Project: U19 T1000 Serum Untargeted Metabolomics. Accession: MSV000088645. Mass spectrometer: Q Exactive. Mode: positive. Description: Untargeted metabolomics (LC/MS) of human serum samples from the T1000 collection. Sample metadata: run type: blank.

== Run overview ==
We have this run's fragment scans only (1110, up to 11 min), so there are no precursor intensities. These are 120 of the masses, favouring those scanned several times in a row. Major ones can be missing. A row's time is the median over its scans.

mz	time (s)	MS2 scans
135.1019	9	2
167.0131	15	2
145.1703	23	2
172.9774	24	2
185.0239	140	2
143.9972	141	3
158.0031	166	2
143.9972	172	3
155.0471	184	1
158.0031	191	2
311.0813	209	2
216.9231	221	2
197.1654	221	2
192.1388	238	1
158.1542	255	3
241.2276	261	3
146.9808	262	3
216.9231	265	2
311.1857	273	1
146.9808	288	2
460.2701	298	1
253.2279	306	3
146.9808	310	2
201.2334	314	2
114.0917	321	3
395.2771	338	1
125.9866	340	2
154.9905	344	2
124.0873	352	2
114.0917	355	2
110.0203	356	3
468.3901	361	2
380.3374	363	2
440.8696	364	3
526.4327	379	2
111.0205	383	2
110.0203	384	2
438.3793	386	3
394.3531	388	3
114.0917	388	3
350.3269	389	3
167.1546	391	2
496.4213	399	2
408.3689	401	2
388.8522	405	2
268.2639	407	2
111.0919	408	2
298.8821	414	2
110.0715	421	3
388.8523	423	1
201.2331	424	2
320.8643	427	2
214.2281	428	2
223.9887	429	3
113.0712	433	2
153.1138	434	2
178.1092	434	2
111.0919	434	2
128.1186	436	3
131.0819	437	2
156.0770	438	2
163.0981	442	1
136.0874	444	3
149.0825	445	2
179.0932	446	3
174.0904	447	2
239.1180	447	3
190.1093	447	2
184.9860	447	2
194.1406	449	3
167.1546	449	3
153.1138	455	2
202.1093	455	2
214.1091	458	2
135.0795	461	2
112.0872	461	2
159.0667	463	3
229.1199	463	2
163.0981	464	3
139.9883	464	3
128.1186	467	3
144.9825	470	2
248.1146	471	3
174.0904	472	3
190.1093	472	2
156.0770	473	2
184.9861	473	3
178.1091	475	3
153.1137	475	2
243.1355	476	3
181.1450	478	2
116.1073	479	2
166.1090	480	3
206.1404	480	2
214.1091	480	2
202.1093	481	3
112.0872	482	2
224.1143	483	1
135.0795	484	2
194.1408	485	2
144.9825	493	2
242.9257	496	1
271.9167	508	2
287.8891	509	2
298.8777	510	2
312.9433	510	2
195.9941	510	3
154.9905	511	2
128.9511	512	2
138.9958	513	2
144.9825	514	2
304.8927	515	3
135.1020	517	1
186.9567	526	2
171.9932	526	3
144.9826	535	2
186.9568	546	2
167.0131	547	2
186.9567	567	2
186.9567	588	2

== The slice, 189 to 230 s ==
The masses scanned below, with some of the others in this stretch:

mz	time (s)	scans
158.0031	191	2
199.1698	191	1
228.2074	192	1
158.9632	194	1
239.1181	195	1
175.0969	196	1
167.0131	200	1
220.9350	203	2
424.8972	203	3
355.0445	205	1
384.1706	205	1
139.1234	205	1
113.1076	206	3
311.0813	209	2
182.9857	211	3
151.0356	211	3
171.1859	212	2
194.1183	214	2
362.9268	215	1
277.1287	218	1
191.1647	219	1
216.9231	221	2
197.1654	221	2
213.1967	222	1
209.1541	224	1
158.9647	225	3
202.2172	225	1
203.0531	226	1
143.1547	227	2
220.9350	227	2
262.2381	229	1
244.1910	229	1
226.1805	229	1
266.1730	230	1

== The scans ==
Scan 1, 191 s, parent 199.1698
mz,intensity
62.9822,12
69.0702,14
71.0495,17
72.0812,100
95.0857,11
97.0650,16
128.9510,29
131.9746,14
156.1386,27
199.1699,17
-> Tentative composition C12H23O2+. Some main peaks are unassigned, so the spectrum may be mixed.

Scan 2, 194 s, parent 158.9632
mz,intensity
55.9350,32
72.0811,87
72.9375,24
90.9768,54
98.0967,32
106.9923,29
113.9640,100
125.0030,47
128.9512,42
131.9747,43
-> Unassigned.

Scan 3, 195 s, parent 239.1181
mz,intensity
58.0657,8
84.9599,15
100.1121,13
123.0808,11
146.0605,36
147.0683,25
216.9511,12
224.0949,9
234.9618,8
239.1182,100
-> Tentative composition C15H15N2O+. A better scan would help confirm this.
Peak formulas, by exact mass:
m/z 58.0657 C3H8N+
m/z 123.0808 C8H11O+
m/z 146.0605 C9H8NO+ (loss of C6H7N)
m/z 147.0683 C9H9NO+•
m/z 224.0949 C14H12N2O+•
m/z 239.1182 C15H15N2O+ precursor

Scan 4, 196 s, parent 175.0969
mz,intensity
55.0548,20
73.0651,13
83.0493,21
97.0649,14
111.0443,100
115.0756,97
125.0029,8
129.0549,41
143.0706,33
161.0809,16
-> [M+H]+ of C8H14O4, probably Dimethyl adipate, COC(=O)CCCCC(=O)OC.
Ranked candidates for C8H14O4 [M+H]+:
Dimethyl adipate, COC(=O)CCCCC(=O)OC: 0.77
other: 0.23
Peak formulas, by exact mass:
m/z 55.0548 C4H7+
m/z 73.0651 C4H9O+
m/z 83.0493 C5H7O+ (loss of C3H8O3)
m/z 97.0649 C6H9O+ (loss of C2H6O3)
m/z 111.0443 C6H7O2+
m/z 115.0756 C6H11O2+ (loss of C2H4O2)
m/z 129.0549 C6H9O3+ (loss of C2H6O)
m/z 143.0706 C7H11O3+ (loss of CH4O)
m/z 161.0809 C7H13O4+ (loss of CH2)

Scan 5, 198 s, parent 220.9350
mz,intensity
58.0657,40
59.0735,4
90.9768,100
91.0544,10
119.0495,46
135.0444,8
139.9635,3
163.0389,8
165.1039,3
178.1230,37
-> Unknown.

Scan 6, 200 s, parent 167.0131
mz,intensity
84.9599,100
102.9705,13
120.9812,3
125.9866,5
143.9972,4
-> Likely inorganic or metal-containing ion.

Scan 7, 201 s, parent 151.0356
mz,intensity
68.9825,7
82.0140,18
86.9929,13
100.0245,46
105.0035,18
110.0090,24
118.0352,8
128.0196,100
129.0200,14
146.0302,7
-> Likely magnesium adduct ion: MgC5H7N2O2+.

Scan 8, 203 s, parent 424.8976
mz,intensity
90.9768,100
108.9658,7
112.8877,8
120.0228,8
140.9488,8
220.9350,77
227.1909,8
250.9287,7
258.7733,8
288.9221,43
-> Unassigned.

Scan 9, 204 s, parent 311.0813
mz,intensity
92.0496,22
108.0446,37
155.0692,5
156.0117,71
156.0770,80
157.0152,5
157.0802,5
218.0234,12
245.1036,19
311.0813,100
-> Sulfadimethoxine, C12H14N4O4S, [M+H]+, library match (level 2). SMILES COc1cc(NS(=O)(=O)c2ccc(N)cc2)nc(OC)n1 The spectrum does not separate it from Sulfadoxine (COc1ncnc(NS(=O)(=O)c2ccc(N)cc2)c1OC).
Peak formulas, by exact mass:
m/z 92.0496 C6H6N+
m/z 108.0446 C6H6NO+
m/z 156.0117 C6H6NO2S+
m/z 156.0770 C6H10N3O2+
m/z 218.0234 C6H8N3O4S+ (loss of C6H7N)
m/z 245.1036 C12H13N4O2+ (loss of H2O2S)
m/z 311.0813 C12H15N4O4S+ precursor

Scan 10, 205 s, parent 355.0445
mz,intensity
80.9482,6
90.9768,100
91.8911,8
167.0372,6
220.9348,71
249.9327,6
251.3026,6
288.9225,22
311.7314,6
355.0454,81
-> Appears at about the same time as scan 9, and the two masses fit one molecule, C12H14N4O4S, as [M+H]+ there and [M+2Na-H]+ here. Without that clue: Likely inorganic or metal-containing ion.

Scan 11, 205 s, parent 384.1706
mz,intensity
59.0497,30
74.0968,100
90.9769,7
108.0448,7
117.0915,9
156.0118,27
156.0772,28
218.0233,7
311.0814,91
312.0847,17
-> By mass alone: 156.0772 C6H10N3O2+, 117.0915 C6H13O2+, 108.0448 C6H6NO+, 74.0968 C4H12N+, 59.0497 C3H7O+. Candidate ion formulas, none certain: C16H26N5O4S+ 0.15; C24H22N3O2+ 0.10.

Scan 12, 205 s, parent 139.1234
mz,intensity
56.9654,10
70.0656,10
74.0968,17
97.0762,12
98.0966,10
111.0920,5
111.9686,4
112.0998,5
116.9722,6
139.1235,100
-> Tentative composition C8H15N2+. This spectrum alone may not be enough to confirm it.
Peak formulas, by exact mass:
m/z 70.0656 C4H8N+ (loss of C4H7N)
m/z 74.0968 C4H12N+ (loss of C4H3N)
m/z 97.0762 C5H9N2+ (loss of C3H6)
m/z 98.0966 C6H12N+ (loss of C2H3N)
m/z 111.0920 C6H11N2+ (loss of C2H4)
m/z 139.1235 C8H15N2+ precursor

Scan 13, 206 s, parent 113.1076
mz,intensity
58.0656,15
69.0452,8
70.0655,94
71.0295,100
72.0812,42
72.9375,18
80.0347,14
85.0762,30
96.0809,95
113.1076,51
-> Ion formula C6H13N2+; adduct and structure open.
Peak formulas, by exact mass:
m/z 58.0656 C3H8N+ (loss of C3H5N)
m/z 69.0452 C3H5N2+ (loss of C3H8)
m/z 70.0655 C4H8N+ (loss of C2H5N)
m/z 72.0812 C4H10N+ (loss of C2H3N)
m/z 85.0762 C4H9N2+ (loss of C2H4)
m/z 96.0809 C6H10N+ (loss of NH3)
m/z 113.1076 C6H13N2+ precursor

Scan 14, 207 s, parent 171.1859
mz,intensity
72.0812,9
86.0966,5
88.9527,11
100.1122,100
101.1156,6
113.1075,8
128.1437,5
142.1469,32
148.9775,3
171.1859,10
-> Ion C10H23N2+, likely [M+H]+ of C10H22N2; structure open.
Ranked candidates for C10H22N2 [M+H]+:
N,N,N',N'-tetraethylethene-1,2-diamine, CCN(C=CN(CC)CC)CC: 0.17
other: 0.83
Peak formulas, by exact mass:
m/z 72.0812 C4H10N+ (loss of C6H13N)
m/z 86.0966 C5H12N+ (loss of C5H11N)
m/z 100.1122 C6H14N+ (loss of C4H9N)
m/z 113.1075 C6H13N2+ (loss of C4H10)
m/z 128.1437 C8H18N+ (loss of C2H5N)
m/z 171.1859 C10H23N2+ precursor

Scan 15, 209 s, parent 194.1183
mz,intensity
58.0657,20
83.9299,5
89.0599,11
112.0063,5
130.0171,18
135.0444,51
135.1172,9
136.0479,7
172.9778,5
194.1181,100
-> Tentative composition C11H16NO2+.
Ranked candidates:
(3-carboxyphenyl)methyl-trimethylazanium, C[N+](C)(C)Cc1cccc(C(=O)O)c1 as [M]+: 0.34
(4-carboxyphenyl)methyl-trimethylazanium, C[N+](C)(C)Cc1ccc(C(=O)O)cc1 as [M]+: 0.12
1,3-Benzodioxolylbutanamine, CCC(N)Cc1ccc2c(c1)OCO2 as [M+H]+: 0.05
other: 0.49
Peak formulas, by exact mass:
m/z 58.0657 C3H8N+
m/z 135.0444 C8H7O2+ (loss of C3H9N)
m/z 135.1172 C10H15+ (loss of CHNO2)
m/z 194.1181 C11H16NO2+ precursor

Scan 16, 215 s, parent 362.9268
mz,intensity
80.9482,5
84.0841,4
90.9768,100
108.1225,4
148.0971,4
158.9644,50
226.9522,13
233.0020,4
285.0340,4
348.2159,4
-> Likely salt cluster ion.

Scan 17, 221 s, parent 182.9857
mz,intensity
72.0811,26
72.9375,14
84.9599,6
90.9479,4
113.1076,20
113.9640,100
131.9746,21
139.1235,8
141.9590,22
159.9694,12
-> Likely inorganic or metal-containing ion.

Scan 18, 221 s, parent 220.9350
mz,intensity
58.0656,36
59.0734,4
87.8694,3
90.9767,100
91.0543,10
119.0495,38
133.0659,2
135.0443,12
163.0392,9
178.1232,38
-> No annotation.

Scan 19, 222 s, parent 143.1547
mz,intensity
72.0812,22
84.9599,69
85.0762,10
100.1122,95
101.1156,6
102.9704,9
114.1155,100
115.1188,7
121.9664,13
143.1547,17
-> Ion C8H19N2+, likely [M+H]+ of C8H18N2; structure open.
Peak formulas, by exact mass:
m/z 72.0812 C4H10N+ (loss of C4H9N)
m/z 85.0762 C4H9N2+ (loss of C4H10)
m/z 100.1122 C6H14N+ (loss of C2H5N)
m/z 143.1547 C8H19N2+ precursor

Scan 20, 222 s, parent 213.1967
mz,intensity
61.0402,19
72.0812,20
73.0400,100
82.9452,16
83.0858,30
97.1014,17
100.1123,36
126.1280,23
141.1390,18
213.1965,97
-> Ion C12H25N2O+, likely [M+H]+ of C12H24N2O; structure open.
Peak formulas, by exact mass:
m/z 72.0812 C4H10N+
m/z 73.0400 C2H5N2O+
m/z 83.0858 C6H11+
m/z 97.1014 C7H13+
m/z 100.1123 C6H14N+
m/z 126.1280 C8H16N+ (loss of C4H9NO)
m/z 141.1390 C8H17N2+ (loss of C4H8O)
m/z 213.1965 C12H25N2O+ precursor

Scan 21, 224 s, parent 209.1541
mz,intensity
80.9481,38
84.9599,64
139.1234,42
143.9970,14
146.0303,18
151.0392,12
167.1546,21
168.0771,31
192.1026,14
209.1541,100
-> Tentative composition C13H21O2+. A better scan would help confirm this. Some main peaks are unassigned, so the spectrum may be mixed.

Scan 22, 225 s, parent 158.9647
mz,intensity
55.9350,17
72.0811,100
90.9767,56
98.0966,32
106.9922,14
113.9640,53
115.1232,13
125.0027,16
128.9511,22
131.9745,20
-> Likely salt cluster ion. A better scan would help confirm this.

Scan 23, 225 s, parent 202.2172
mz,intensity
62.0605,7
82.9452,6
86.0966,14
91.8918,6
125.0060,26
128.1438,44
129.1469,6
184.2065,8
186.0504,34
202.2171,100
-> Ion C12H28NO+, likely [M+H]+ of C12H27NO; structure open.

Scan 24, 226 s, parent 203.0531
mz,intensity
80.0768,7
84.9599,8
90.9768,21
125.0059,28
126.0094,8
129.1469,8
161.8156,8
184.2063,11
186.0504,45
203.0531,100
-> Neutral losses: C6H6 to 125.0059.

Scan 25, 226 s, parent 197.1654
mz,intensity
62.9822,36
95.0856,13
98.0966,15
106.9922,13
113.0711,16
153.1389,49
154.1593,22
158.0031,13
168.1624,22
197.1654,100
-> Tentative composition C11H21N2O+.
Ranked candidates for C11H20N2O [M+H]+:
CC(C)=CCCC(C)=CCNC(N)=O (in silico): 0.15
other: 0.85
Peak formulas, by exact mass:
m/z 95.0856 C7H11+
m/z 98.0966 C6H12N+ (loss of C5H9NO)
m/z 113.0711 C5H9N2O+ (loss of C6H12)
m/z 153.1389 C9H17N2+ (loss of C2H4O)
m/z 154.1593 C10H20N+ (loss of HNCO)
m/z 197.1654 C11H21N2O+ precursor

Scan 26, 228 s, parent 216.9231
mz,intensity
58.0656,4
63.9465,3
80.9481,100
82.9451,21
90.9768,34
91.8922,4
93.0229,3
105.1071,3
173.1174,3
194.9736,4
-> Likely salt cluster ion: C2O2ClF3Na3+.

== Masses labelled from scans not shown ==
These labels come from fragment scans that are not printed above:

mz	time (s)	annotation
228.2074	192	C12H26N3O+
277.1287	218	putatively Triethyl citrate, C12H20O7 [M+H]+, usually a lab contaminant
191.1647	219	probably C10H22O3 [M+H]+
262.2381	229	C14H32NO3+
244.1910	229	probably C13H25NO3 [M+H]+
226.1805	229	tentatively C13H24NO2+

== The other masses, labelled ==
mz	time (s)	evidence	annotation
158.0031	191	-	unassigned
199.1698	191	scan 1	tentatively C12H23O2+ (the spectrum may be mixed)
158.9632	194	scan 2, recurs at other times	unassigned (perhaps background, or a peak's tail)
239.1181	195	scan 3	tentatively C15H15N2O+
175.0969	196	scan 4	likely Dimethyl adipate, C8H14O4 [M+H]+, usually a lab contaminant
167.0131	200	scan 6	probably an inorganic or metal-containing ion
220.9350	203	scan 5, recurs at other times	unassigned (perhaps background, or a peak's tail)
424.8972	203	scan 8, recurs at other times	unassigned (perhaps background, or a peak's tail)
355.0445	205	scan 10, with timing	probably [M+2Na-H]+ of the molecule that gives 311.0813 (putatively Sulfadimethoxine or an isomer), often an added standard
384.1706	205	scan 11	unassigned
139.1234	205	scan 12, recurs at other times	tentatively C8H15N2+ (perhaps background, or a peak's tail)
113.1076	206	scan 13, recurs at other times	C6H13N2+ (perhaps background, or a peak's tail)
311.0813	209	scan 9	putatively Sulfadimethoxine or an isomer, C12H14N4O4S [M+H]+, often an added standard
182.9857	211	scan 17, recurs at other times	probably an inorganic or metal-containing ion (perhaps background, or a peak's tail)
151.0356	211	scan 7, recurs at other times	probably a magnesium adduct ion (perhaps background, or a peak's tail)
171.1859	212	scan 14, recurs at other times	probably C10H22N2 [M+H]+ (perhaps background, or a peak's tail)
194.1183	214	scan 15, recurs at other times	tentatively C11H16NO2+ (perhaps background, or a peak's tail)
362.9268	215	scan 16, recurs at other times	probably a salt cluster ion (perhaps background, or a peak's tail)
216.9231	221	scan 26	probably a salt cluster ion
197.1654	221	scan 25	tentatively C11H21N2O+
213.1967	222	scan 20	probably C12H24N2O [M+H]+
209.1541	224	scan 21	tentatively C13H21O2+ (the spectrum may be mixed)
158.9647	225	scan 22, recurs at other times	probably a salt cluster ion (perhaps background, or a peak's tail)
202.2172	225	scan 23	probably C12H27NO [M+H]+
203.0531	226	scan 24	unassigned
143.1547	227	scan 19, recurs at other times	probably C8H18N2 [M+H]+ (perhaps background, or a peak's tail)
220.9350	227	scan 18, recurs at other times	unassigned (perhaps background, or a peak's tail)
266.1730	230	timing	probably [M+Na]+ of the molecule that gives 244.1910 (C13H25NO3)

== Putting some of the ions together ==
- At 209 s, 2 masses probably come from one molecule, putatively Sulfadimethoxine or an isomer (C12H14N4O4S), often an added standard: 311.0813 [M+H]+ and 355.0445 [M+2Na-H]+.
- At 229 s, 2 masses probably come from one molecule, C13H25NO3: 244.1910 [M+H]+ and 266.1730 [M+Na]+.